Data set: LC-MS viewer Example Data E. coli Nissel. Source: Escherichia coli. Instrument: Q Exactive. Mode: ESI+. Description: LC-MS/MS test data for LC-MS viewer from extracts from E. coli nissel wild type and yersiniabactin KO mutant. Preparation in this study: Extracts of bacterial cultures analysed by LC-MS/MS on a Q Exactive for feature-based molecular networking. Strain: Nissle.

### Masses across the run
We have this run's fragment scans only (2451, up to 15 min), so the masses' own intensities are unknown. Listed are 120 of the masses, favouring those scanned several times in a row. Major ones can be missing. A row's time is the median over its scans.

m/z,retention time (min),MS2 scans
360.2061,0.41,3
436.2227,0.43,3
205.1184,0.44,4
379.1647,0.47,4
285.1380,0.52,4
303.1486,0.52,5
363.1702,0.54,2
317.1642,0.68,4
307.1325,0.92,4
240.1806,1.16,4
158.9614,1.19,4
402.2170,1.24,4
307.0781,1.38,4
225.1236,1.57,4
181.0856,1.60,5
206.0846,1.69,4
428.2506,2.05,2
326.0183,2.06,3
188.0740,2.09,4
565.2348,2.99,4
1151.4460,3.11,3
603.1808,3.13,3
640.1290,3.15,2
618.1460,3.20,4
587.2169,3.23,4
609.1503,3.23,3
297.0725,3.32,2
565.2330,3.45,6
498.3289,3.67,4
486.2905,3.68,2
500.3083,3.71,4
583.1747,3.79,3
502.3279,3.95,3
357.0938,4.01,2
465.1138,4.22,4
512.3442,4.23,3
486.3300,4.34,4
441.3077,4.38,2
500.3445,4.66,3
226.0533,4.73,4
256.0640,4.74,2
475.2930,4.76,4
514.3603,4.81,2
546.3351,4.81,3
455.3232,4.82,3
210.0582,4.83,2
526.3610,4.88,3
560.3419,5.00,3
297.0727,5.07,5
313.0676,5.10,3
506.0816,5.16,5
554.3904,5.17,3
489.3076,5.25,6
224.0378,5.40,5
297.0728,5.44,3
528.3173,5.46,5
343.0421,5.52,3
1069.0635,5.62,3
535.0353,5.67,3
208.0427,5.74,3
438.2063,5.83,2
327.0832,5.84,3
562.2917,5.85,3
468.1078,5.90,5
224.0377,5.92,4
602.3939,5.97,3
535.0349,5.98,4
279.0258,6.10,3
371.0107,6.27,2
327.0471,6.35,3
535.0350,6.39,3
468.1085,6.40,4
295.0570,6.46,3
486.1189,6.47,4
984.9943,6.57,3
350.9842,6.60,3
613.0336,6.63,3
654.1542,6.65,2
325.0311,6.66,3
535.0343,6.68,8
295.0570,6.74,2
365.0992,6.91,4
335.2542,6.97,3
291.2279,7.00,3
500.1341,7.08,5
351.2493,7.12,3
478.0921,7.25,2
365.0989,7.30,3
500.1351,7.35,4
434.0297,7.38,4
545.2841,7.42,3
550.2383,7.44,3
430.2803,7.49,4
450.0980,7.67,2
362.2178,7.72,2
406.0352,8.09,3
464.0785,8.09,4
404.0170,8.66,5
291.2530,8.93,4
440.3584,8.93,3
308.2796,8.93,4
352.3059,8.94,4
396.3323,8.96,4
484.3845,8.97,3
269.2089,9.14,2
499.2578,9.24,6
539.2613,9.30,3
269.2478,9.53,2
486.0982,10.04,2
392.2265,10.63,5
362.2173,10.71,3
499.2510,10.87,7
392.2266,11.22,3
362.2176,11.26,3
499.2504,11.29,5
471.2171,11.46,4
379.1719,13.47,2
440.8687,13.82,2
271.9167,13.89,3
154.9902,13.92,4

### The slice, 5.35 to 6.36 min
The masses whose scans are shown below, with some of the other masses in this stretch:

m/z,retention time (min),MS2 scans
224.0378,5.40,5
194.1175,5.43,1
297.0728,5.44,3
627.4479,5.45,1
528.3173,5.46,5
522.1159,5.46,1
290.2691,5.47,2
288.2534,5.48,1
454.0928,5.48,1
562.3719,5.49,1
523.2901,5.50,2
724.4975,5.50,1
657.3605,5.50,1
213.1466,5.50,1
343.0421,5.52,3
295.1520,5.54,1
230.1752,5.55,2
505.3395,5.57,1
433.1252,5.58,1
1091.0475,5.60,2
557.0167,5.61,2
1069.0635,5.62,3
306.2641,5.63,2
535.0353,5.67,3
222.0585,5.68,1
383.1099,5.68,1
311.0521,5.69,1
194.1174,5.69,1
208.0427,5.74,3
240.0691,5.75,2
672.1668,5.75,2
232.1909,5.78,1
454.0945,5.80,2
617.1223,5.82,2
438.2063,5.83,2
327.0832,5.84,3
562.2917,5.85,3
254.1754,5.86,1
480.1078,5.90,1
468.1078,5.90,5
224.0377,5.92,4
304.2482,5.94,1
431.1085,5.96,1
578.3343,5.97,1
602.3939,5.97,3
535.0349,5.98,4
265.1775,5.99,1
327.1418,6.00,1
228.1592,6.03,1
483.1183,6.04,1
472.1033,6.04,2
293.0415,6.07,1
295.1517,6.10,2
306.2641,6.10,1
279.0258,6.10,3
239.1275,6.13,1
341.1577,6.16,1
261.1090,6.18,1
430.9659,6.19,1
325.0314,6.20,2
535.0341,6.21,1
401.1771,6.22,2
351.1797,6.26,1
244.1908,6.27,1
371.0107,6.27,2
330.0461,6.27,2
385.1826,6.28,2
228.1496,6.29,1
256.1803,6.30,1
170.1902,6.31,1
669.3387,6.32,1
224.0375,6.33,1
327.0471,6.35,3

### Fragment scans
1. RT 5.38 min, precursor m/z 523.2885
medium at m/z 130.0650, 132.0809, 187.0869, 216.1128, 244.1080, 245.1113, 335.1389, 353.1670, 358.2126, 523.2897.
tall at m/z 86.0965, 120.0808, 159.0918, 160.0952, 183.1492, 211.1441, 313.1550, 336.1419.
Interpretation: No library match. No formula scored well. Small ions: 159.0918 C10H11N2+, 132.0809 C9H10N+, 130.0650 C9H8N+, 120.0808 C8H10N+, 86.0965 C5H12N+. Often a marker: 159.0918 (tryptophan immonium), 120.0808 (phenylalanine immonium), 86.0965 (leucine or isoleucine immonium); isomers are possible.

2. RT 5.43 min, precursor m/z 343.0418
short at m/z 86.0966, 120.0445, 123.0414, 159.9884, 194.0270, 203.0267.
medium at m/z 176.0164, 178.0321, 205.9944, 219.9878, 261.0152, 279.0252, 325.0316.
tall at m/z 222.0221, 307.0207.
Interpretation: C13H15N2O5S2+; most likely C13H14N2O5S2 as [M+H]+. No structure assigned. (p = 0.99).
Peaks:
176.0164 C9H6NOS+
178.0321 C9H8NOS+
205.9944 C6H8NO3S2+
219.9878 C10H6NOS2+
222.0221 C10H8NO3S+
261.0152 C12H9N2OS2+
279.0252 C12H11N2O2S2+ (CH2O2 + H2O lost)
307.0207 C13H11N2O3S2+ (2 H2O lost)
325.0316 C13H13N2O4S2+ (H2O lost)

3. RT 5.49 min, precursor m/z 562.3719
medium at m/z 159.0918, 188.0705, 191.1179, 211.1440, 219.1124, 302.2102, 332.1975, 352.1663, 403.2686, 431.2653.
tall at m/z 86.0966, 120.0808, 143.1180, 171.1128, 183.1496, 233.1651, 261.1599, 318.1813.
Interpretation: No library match. No formula scored well. Small ions: 159.0918 C10H11N2+, 120.0808 C8H10N+, 86.0966 C5H12N+. Often a marker: 120.0808 (phenylalanine immonium), 86.0966 (leucine or isoleucine immonium); isomers are possible.

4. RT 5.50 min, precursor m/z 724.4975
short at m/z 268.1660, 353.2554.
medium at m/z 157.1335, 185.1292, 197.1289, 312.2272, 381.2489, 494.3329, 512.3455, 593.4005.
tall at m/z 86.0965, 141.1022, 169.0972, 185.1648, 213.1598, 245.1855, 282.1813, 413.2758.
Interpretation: C36H66N7O8+; most likely C36H65N7O8 as [M+H]+. No structure assigned. (p = 0.82).
Peaks:
86.0965 C5H12N+
141.1022 C7H13N2O+
157.1335 C8H17N2O+
169.0972 C8H13N2O2+
185.1292 C9H17N2O2+
185.1648 C10H21N2O+
197.1289 C10H17N2O2+
213.1598 C11H21N2O2+
245.1855 C12H25N2O3+
268.1660 C13H22N3O3+
282.1813 C14H24N3O3+
312.2272 C16H30N3O3+
413.2758 C20H37N4O5+
494.3329 C25H44N5O5+
512.3455 C25H46N5O6+
593.4005 C30H53N6O6+

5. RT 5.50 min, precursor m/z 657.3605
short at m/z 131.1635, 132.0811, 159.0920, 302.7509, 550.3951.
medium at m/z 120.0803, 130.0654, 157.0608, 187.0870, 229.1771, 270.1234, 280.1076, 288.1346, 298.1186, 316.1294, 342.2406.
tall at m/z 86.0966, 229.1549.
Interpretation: C33H49N6O8+; most likely C33H48N6O8 as [M+H]+. No structure assigned. (p = 0.99). Class: Polypeptides.
Peaks:
86.0966 C5H12N+
120.0803 C8H10N+
130.0654 C9H8N+
157.0608 C6H9N2O3+
159.0920 C10H11N2+
187.0870 C11H11N2O+
229.1549 C11H21N2O3+
229.1771 C9H21N6O+
270.1234 C15H16N3O2+
280.1076 C16H14N3O2+
288.1346 C15H18N3O3+
298.1186 C16H16N3O3+
316.1294 C16H18N3O4+

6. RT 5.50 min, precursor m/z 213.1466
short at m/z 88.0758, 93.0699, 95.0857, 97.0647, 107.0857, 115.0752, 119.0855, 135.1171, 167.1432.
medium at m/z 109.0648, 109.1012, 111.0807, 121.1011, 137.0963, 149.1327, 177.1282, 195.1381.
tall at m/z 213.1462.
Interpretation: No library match. No formula scored well. Small ions: 137.0963 C9H13O+, 121.1011 C9H13+, 109.1012 C8H13+, 93.0699 C7H9+.

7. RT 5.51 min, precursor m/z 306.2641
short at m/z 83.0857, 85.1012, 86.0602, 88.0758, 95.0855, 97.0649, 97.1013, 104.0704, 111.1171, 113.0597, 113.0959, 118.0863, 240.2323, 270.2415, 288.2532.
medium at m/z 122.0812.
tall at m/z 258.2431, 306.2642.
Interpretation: C16H36NO4+; most likely C16H35NO4 as [M+H]+. No structure assigned. (p = 0.74).
Peaks:
83.0857 C6H11+
86.0602 C4H8NO+
88.0758 C4H10NO+
97.1013 C7H13+
111.1171 C8H15+
113.0597 C6H9O2+
118.0863 C5H12NO2+
122.0812 C4H12NO3+
258.2431 C15H32NO2+ (CH4O2 lost)
288.2532 C16H34NO3+ (H2O lost)
306.2642 C16H36NO4+ (precursor)
Ranked candidates for C16H35NO4 [M+H]+:
0.29 2-hydroxy-N,N-bis(2-hydroxyethyl)dodecan-1-amine oxide, CCCCCCCCCCC(O)C[N+]([O-])(CCO)CCO
0.06 [O-][N+](CCO)(CCO)CCCCCCCCCCCCO (in silico)
0.65 none of these

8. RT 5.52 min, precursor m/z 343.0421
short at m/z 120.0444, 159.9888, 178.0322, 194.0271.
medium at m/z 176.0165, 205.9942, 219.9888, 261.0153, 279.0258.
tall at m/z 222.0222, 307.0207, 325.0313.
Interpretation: C13H15N2O5S2+; most likely C13H14N2O5S2 as [M+H]+. No structure assigned. (p = 0.99). Class: Carboxylic acids and derivatives.
Peaks:
176.0165 C9H6NOS+
178.0322 C9H8NOS+
205.9942 C6H8NO3S2+
219.9888 C10H6NOS2+
222.0222 C10H8NO3S+
261.0153 C12H9N2OS2+
279.0258 C12H11N2O2S2+ (CH2O2 + H2O lost)
307.0207 C13H11N2O3S2+ (2 H2O lost)
325.0313 C13H13N2O4S2+ (H2O lost)

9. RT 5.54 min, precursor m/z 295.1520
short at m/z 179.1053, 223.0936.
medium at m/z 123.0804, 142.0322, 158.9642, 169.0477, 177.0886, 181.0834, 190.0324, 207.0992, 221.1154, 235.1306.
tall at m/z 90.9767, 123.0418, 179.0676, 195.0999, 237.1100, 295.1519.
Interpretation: Tentative composition C14H24NaO5+. (p = 0.58).
Peaks:
123.0418 C5H8NaO2+
123.0804 C8H11O+
169.0477 C6H10NaO4+
177.0886 C9H14NaO2+
179.0676 C8H12NaO3+
179.1053 C9H16NaO2+
181.0834 C8H14NaO3+
195.0999 C9H16NaO3+
207.0992 C10H16NaO3+ (C4H8O2 lost)
221.1154 C11H18NaO3+ (C3H6O2 lost)
223.0936 C10H16NaO4+ (C4H8O lost)
235.1306 C12H20NaO3+ (C2H4O2 lost)
237.1100 C11H18NaO4+ (C3H6O lost)
295.1519 C14H24NaO5+ (precursor)

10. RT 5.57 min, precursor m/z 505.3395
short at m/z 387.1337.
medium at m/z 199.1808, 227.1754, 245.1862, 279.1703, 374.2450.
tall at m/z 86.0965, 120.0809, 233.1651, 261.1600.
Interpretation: C27H45N4O5+; most likely C27H44N4O5 as [M+H]+. No structure assigned. (p = 0.98). Class: Polypeptides.
Peaks:
86.0965 C5H12N+
120.0809 C8H10N+
199.1808 C11H23N2O+
227.1754 C12H23N2O2+
233.1651 C14H21N2O+
245.1862 C12H25N2O3+
261.1600 C15H21N2O2+
279.1703 C15H23N2O3+
374.2450 C21H32N3O3+

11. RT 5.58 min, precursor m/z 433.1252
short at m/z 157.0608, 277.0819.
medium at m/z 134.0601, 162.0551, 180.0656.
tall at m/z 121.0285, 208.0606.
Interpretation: C20H21N2O9+; most likely C20H20N2O9 as [M+H]+. No structure assigned. (p = 0.97).
Peaks:
121.0285 C7H5O2+
134.0601 C8H8NO+
162.0551 C9H8NO2+
180.0656 C9H10NO3+
208.0606 C10H10NO4+
Ranked candidates for C20H20N2O9 [M+H]+:
0.20 O=C(NC(COC(=O)C(CO)NC(=O)c1ccccc1O)C(=O)O)c1ccccc1O (in silico)
0.80 none of these

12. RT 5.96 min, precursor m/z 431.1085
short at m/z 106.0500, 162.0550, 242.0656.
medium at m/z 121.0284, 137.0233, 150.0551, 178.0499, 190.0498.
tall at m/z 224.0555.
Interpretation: C20H19N2O9+; most likely C20H18N2O9 as [M+H]+. No structure assigned. (p = 0.87).
Peaks:
121.0284 C7H5O2+
137.0233 C7H5O3+
150.0551 C8H8NO2+
178.0499 C9H8NO3+
190.0498 C10H8NO3+
224.0555 C10H10NO5+
242.0656 C10H12NO6+

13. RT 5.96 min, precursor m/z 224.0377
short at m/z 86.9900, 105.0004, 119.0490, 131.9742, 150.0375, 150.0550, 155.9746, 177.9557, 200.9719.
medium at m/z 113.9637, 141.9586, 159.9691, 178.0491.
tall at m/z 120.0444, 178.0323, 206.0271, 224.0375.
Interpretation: [M+H]+ of C10H9NO3S; best candidate, uncertain: Dihydroaeruginoic acid, O=C(O)C1CSC(c2ccccc2O)=N1. (p = 0.64).
Peaks:
86.9900 C3H3OS+
105.0004 C3H5O2S+
113.9637 C3NO2S+
120.0444 C7H6NO+
141.9586 C4NO3S+ (C6H10 lost)
178.0323 C9H8NOS+ (CH2O2 lost)
178.0491 C9H8NO3+ (CH2S lost)
206.0271 C10H8NO2S+ (H2O lost)
224.0375 C10H10NO3S+ (precursor)
Ranked candidates for C10H9NO3S [M+H]+:
0.64 Dihydroaeruginoic acid, O=C(O)C1CSC(c2ccccc2O)=N1
0.36 none of these

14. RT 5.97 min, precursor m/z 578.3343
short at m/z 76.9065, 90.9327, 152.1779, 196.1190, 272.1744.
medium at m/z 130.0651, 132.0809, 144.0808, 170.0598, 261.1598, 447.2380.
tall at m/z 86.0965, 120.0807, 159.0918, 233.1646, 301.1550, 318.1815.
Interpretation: C32H44N5O5+; most likely C32H43N5O5 as [M+H]+. No structure assigned. (p = 0.82). Class: Polypeptides. A better scan would help confirm this.
Peaks:
86.0965 C5H12N+
120.0807 C8H10N+
130.0651 C9H8N+
132.0809 C9H10N+
144.0808 C10H10N+
159.0918 C10H11N2+
170.0598 C11H8NO+
233.1646 C14H21N2O+
261.1598 C15H21N2O2+
272.1744 C16H22N3O+
301.1550 C17H21N2O3+
318.1815 C17H24N3O3+
447.2380 C26H31N4O3+

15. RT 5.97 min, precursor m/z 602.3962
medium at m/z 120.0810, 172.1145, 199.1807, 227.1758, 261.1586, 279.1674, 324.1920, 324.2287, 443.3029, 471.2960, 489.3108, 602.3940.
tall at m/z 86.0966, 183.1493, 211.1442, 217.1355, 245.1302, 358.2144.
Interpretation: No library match. No formula scored well. Small ions: 120.0810 C8H10N+, 86.0966 C5H12N+. Often a marker: 120.0810 (phenylalanine immonium), 86.0966 (leucine or isoleucine immonium); isomers are possible.

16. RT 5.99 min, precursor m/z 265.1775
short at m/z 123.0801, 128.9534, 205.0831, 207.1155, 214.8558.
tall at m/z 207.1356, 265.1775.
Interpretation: Tentative composition C14H26NaO3+. (p = 0.68).
Peaks:
207.1356 C11H20NaO2+ (C3H6O lost)
265.1775 C14H26NaO3+ (precursor)

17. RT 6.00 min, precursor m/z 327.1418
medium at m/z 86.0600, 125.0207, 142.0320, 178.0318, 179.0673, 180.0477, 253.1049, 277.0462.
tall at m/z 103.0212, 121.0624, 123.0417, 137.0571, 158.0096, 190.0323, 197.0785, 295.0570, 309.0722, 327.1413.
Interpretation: Tentative composition C14H24NaO7+. A better scan would help confirm this. Much of the strong signal is not assigned to this ion.

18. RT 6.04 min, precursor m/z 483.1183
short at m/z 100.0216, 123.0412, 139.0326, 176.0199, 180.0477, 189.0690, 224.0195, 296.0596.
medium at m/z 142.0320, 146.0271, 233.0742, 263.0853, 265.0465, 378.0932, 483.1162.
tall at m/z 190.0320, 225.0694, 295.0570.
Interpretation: C20H27N4O4S3+; most likely C20H26N4O4S3 as [M+H]+. No structure assigned. (p = 0.86). Class: Carboxylic acids and derivatives.
Peaks:
139.0326 C6H7N2S+
142.0320 C6H8NOS+
146.0271 C5H8NO2S+
190.0320 C10H8NOS+
233.0742 C12H13N2OS+
263.0853 C13H15N2O2S+
265.0465 C12H13N2OS2+
295.0570 C13H15N2O2S2+
378.0932 C17H20N3O3S2+
483.1162 C20H27N4O4S3+ (precursor)

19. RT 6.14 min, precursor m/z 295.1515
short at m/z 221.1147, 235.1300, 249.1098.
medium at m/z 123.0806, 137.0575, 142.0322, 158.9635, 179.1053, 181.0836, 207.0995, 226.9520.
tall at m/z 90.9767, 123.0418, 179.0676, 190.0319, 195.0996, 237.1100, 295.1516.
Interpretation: Tentative composition C14H24NaO5+. (p = 0.58).
Peaks:
123.0418 C5H8NaO2+
123.0806 C8H11O+
137.0575 C6H10NaO2+
179.0676 C8H12NaO3+
179.1053 C9H16NaO2+
181.0836 C8H14NaO3+
195.0996 C9H16NaO3+
207.0995 C10H16NaO3+ (C4H8O2 lost)
221.1147 C11H18NaO3+ (C3H6O2 lost)
235.1300 C12H20NaO3+ (C2H4O2 lost)
237.1100 C11H18NaO4+ (C3H6O lost)
249.1098 C12H18NaO4+ (C2H6O lost)
295.1516 C14H24NaO5+ (precursor)

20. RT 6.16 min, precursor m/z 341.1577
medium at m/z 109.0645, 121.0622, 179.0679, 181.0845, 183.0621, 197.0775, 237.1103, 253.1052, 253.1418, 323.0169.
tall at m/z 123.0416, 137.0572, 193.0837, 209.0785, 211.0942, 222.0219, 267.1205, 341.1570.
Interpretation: C15H26NaO7+; most likely C15H26O7 as [M+Na]+. No structure assigned. (p = 0.72).
Peaks:
109.0645 C7H9O+
121.0622 C6H10NaO+
123.0416 C5H8NaO2+
137.0572 C6H10NaO2+
179.0679 C8H12NaO3+
181.0845 C8H14NaO3+
183.0621 C7H12NaO4+
193.0837 C9H14NaO3+
197.0775 C8H14NaO4+
209.0785 C9H14NaO4+
211.0942 C9H16NaO4+
237.1103 C11H18NaO4+
253.1052 C11H18NaO5+ (C4H8O2 lost)
253.1418 C12H22NaO4+ (C3H4O3 lost)
267.1205 C12H20NaO5+ (C3H6O2 lost)
341.1570 C15H26NaO7+ (precursor)

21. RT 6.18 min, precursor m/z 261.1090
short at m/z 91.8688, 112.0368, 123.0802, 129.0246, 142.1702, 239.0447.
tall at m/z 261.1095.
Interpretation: The ion is C13H18NaO4+. Another ion of the same compound would help confirm this.

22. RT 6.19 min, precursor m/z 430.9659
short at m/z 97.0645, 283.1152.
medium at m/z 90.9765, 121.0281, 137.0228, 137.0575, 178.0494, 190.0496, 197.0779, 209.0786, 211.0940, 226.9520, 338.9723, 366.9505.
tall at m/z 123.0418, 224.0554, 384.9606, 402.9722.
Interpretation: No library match. No formula scored well. Precursor loses CO to 402.9722, CH2O2 to 384.9606, CH2O2 + H2O to 366.9505.

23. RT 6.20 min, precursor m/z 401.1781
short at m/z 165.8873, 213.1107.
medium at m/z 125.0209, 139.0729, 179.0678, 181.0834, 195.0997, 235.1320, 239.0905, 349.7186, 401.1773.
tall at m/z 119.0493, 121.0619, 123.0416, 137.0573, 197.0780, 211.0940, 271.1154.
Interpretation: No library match. Candidate ion formulas, none certain: C17H30NaO9+ 0.64. Top candidate: [M+Na]+ of C17H30O9. Under C17H30NaO9+: fragments: 271.1154 C11H20NaO6+, 235.1320 C14H19O3+, 213.1107 C9H18NaO4+, 211.0940 C9H16NaO4+, 197.0780 C8H14NaO4+, 195.0997 C9H16NaO3+, 181.0834 C8H14NaO3+, 179.0678 C8H12NaO3+, 139.0729 C6H12NaO2+, 137.0573 C6H10NaO2+, 125.0209 C4H6NaO3+, 123.0416 C5H8NaO2+, 121.0619 C6H10NaO+, 119.0493 C8H7O+.

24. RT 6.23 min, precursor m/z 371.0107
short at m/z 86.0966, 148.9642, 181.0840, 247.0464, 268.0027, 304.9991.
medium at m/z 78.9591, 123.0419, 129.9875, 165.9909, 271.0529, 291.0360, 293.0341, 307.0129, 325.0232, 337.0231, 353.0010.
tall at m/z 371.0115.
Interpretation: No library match. No formula scored well. Precursor loses H2O to 353.0010, H2S to 337.0231. Small ions: 86.0966 C5H12N+. Often a marker: 86.0966 (leucine or isoleucine immonium); isomers are possible.

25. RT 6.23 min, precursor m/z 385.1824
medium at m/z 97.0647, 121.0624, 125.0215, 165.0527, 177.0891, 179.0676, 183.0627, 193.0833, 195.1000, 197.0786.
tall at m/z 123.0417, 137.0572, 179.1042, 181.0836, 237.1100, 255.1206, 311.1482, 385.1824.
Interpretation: Tentative composition C17H30NaO8+. (p = 0.62).
Peaks:
97.0647 C6H9O+
121.0624 C6H10NaO+
123.0417 C5H8NaO2+
125.0215 C4H6NaO3+
137.0572 C6H10NaO2+
165.0527 C7H10NaO3+
177.0891 C9H14NaO2+
179.0676 C8H12NaO3+
179.1042 C9H16NaO2+
181.0836 C8H14NaO3+
183.0627 C7H12NaO4+
193.0833 C9H14NaO3+
195.1000 C9H16NaO3+
197.0786 C8H14NaO4+
237.1100 C11H18NaO4+
255.1206 C11H20NaO5+
385.1824 C17H30NaO8+ (precursor)

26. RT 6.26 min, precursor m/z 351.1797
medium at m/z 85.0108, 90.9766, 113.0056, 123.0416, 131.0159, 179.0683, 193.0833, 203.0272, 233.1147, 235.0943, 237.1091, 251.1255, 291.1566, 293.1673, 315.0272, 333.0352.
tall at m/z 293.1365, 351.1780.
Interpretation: Tentative composition C17H28NaO6+. A better scan would help confirm this. (p = 0.74).
Peaks:
123.0416 C5H8NaO2+
179.0683 C8H12NaO3+
193.0833 C9H14NaO3+
233.1147 C12H18NaO3+
235.0943 C11H16NaO4+
237.1091 C11H18NaO4+
251.1255 C12H20NaO4+
291.1566 C15H24NaO4+ (C2H4O2 lost)
293.1365 C14H22NaO5+ (C3H6O lost)
351.1780 C17H28NaO6+ (precursor)
Ranked candidates for C17H28O6 [M+Na]+:
0.08 CC(=O)OC1C2OC(C)(C)OC2CCC12OC(C)(C)OC2(C)C
0.03 CC(C)C=CC1(O)C(C2COC(C)(C)O2)OC2OC(C)(C)OC21
0.89 none of these

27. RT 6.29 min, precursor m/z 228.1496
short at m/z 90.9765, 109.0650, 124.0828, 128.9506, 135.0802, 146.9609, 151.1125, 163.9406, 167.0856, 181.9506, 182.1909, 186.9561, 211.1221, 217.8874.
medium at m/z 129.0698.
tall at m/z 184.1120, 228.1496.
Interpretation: Tentative composition C14H18N3+. (p = 0.84).
Peaks:
129.0698 C10H9+ (C4H9N3 lost)
167.0856 C13H11+ (CH7N3 lost)
184.1120 C13H14N+ (CH4N2 lost)
211.1221 C14H15N2+ (NH3 lost)
228.1496 C14H18N3+ (precursor)
Ranked candidates for C14H14N2 [M+NH4]+:
0.23 CC(C#N)C1CCC(C#N)c2ccccc21
0.77 none of these

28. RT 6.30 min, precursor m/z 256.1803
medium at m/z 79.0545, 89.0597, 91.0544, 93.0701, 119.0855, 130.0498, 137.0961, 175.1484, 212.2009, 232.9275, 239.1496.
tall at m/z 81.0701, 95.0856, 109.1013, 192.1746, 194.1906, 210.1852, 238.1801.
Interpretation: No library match. No formula scored well. Small ions: 119.0855 C9H11+, 109.1013 C8H13+, 95.0856 C7H11+, 93.0701 C7H9+, 91.0544 C7H7+, 81.0701 C6H9+, 79.0545 C6H7+.

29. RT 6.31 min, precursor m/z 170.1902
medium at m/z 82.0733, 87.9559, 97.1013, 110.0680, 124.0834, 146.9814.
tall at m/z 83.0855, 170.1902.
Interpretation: The ion is C11H24N+.

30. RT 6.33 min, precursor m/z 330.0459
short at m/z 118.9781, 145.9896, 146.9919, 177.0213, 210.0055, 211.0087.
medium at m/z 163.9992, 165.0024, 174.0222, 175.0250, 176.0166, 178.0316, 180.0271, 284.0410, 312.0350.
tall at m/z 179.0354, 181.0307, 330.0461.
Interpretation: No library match. No formula scored well. Precursor loses H2O to 312.0350, CH2O2 to 284.0410.

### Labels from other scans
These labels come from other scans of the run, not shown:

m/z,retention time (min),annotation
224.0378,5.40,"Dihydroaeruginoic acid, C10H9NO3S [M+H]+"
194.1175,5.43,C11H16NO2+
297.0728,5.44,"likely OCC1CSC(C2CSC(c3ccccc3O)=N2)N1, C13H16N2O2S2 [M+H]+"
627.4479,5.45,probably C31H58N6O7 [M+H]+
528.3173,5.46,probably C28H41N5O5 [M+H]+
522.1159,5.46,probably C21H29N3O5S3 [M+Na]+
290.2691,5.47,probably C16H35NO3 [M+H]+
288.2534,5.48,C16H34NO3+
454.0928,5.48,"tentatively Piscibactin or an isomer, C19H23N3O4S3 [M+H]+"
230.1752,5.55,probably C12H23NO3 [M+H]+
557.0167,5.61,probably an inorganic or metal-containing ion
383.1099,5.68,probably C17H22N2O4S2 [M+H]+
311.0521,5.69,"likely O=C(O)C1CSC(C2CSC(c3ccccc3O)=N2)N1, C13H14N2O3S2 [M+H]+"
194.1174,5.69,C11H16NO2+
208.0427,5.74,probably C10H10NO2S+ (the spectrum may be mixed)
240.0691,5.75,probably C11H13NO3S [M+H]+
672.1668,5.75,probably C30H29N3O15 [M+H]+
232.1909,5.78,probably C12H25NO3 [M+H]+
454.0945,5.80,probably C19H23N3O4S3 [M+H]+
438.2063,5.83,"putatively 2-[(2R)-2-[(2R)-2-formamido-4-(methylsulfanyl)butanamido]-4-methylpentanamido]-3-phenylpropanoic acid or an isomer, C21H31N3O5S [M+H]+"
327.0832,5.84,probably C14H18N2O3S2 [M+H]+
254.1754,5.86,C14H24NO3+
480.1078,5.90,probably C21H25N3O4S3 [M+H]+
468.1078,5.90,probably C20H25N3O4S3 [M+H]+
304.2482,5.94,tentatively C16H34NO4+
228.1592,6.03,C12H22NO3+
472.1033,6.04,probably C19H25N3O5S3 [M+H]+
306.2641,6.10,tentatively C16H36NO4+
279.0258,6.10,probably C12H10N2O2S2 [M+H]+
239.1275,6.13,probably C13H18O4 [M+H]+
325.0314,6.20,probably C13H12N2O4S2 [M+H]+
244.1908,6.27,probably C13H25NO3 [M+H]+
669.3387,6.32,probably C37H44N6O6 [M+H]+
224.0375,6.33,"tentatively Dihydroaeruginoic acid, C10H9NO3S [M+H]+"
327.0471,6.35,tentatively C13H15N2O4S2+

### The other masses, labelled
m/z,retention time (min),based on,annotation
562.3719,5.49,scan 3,unknown
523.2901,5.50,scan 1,unknown
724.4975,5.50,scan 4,probably C36H65N7O8 [M+H]+
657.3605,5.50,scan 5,probably C33H48N6O8 [M+H]+
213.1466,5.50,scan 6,unknown
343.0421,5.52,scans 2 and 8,probably C13H14N2O5S2 [M+H]+
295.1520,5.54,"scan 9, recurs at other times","tentatively C14H24NaO5+ (perhaps background, or a peak's tail)"
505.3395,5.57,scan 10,probably C27H44N4O5 [M+H]+
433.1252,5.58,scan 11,probably C20H20N2O9 [M+H]+
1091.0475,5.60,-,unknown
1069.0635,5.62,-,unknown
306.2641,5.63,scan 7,probably C16H35NO4 [M+H]+
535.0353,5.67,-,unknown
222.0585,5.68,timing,probably [M+H-H2O]+ of the molecule that gives 240.0691 (C11H13NO3S)
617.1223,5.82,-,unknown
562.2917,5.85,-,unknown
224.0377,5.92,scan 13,"tentatively Dihydroaeruginoic acid, C10H9NO3S [M+H]+"
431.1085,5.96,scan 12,probably C20H18N2O9 [M+H]+
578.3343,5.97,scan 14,probably C32H43N5O5 [M+H]+
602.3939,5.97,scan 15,unknown
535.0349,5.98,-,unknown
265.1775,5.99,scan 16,tentatively C14H26NaO3+
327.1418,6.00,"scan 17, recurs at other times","tentatively C14H24NaO7+ (the spectrum may be mixed) (perhaps background, or a peak's tail)"
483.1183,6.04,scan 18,probably C20H26N4O4S3 [M+H]+
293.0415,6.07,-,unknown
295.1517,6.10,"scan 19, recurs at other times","tentatively C14H24NaO5+ (perhaps background, or a peak's tail)"
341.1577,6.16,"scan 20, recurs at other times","probably C15H26O7 [M+Na]+ (perhaps background, or a peak's tail)"
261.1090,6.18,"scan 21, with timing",probably [M+Na]+ of the molecule that gives 239.1275 (C13H18O4)
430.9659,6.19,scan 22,unknown
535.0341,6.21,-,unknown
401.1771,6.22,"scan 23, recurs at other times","unknown (perhaps background, or a peak's tail)"
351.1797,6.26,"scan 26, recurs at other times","tentatively C17H28NaO6+ (perhaps background, or a peak's tail)"
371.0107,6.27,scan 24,unknown
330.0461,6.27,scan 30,unknown
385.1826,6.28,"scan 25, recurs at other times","tentatively C17H30NaO8+ (perhaps background, or a peak's tail)"
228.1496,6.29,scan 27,tentatively C14H18N3+
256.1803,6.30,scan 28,unknown
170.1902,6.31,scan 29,probably C11H24N+

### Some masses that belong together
- At 5.75 min, 2 masses probably come from one molecule, C11H13NO3S: 240.0691 [M+H]+ and 222.0585 [M+H-H2O]+.
- At 6.13 min, 2 masses probably come from one molecule, C13H18O4: 239.1275 [M+H]+ and 261.1090 [M+Na]+.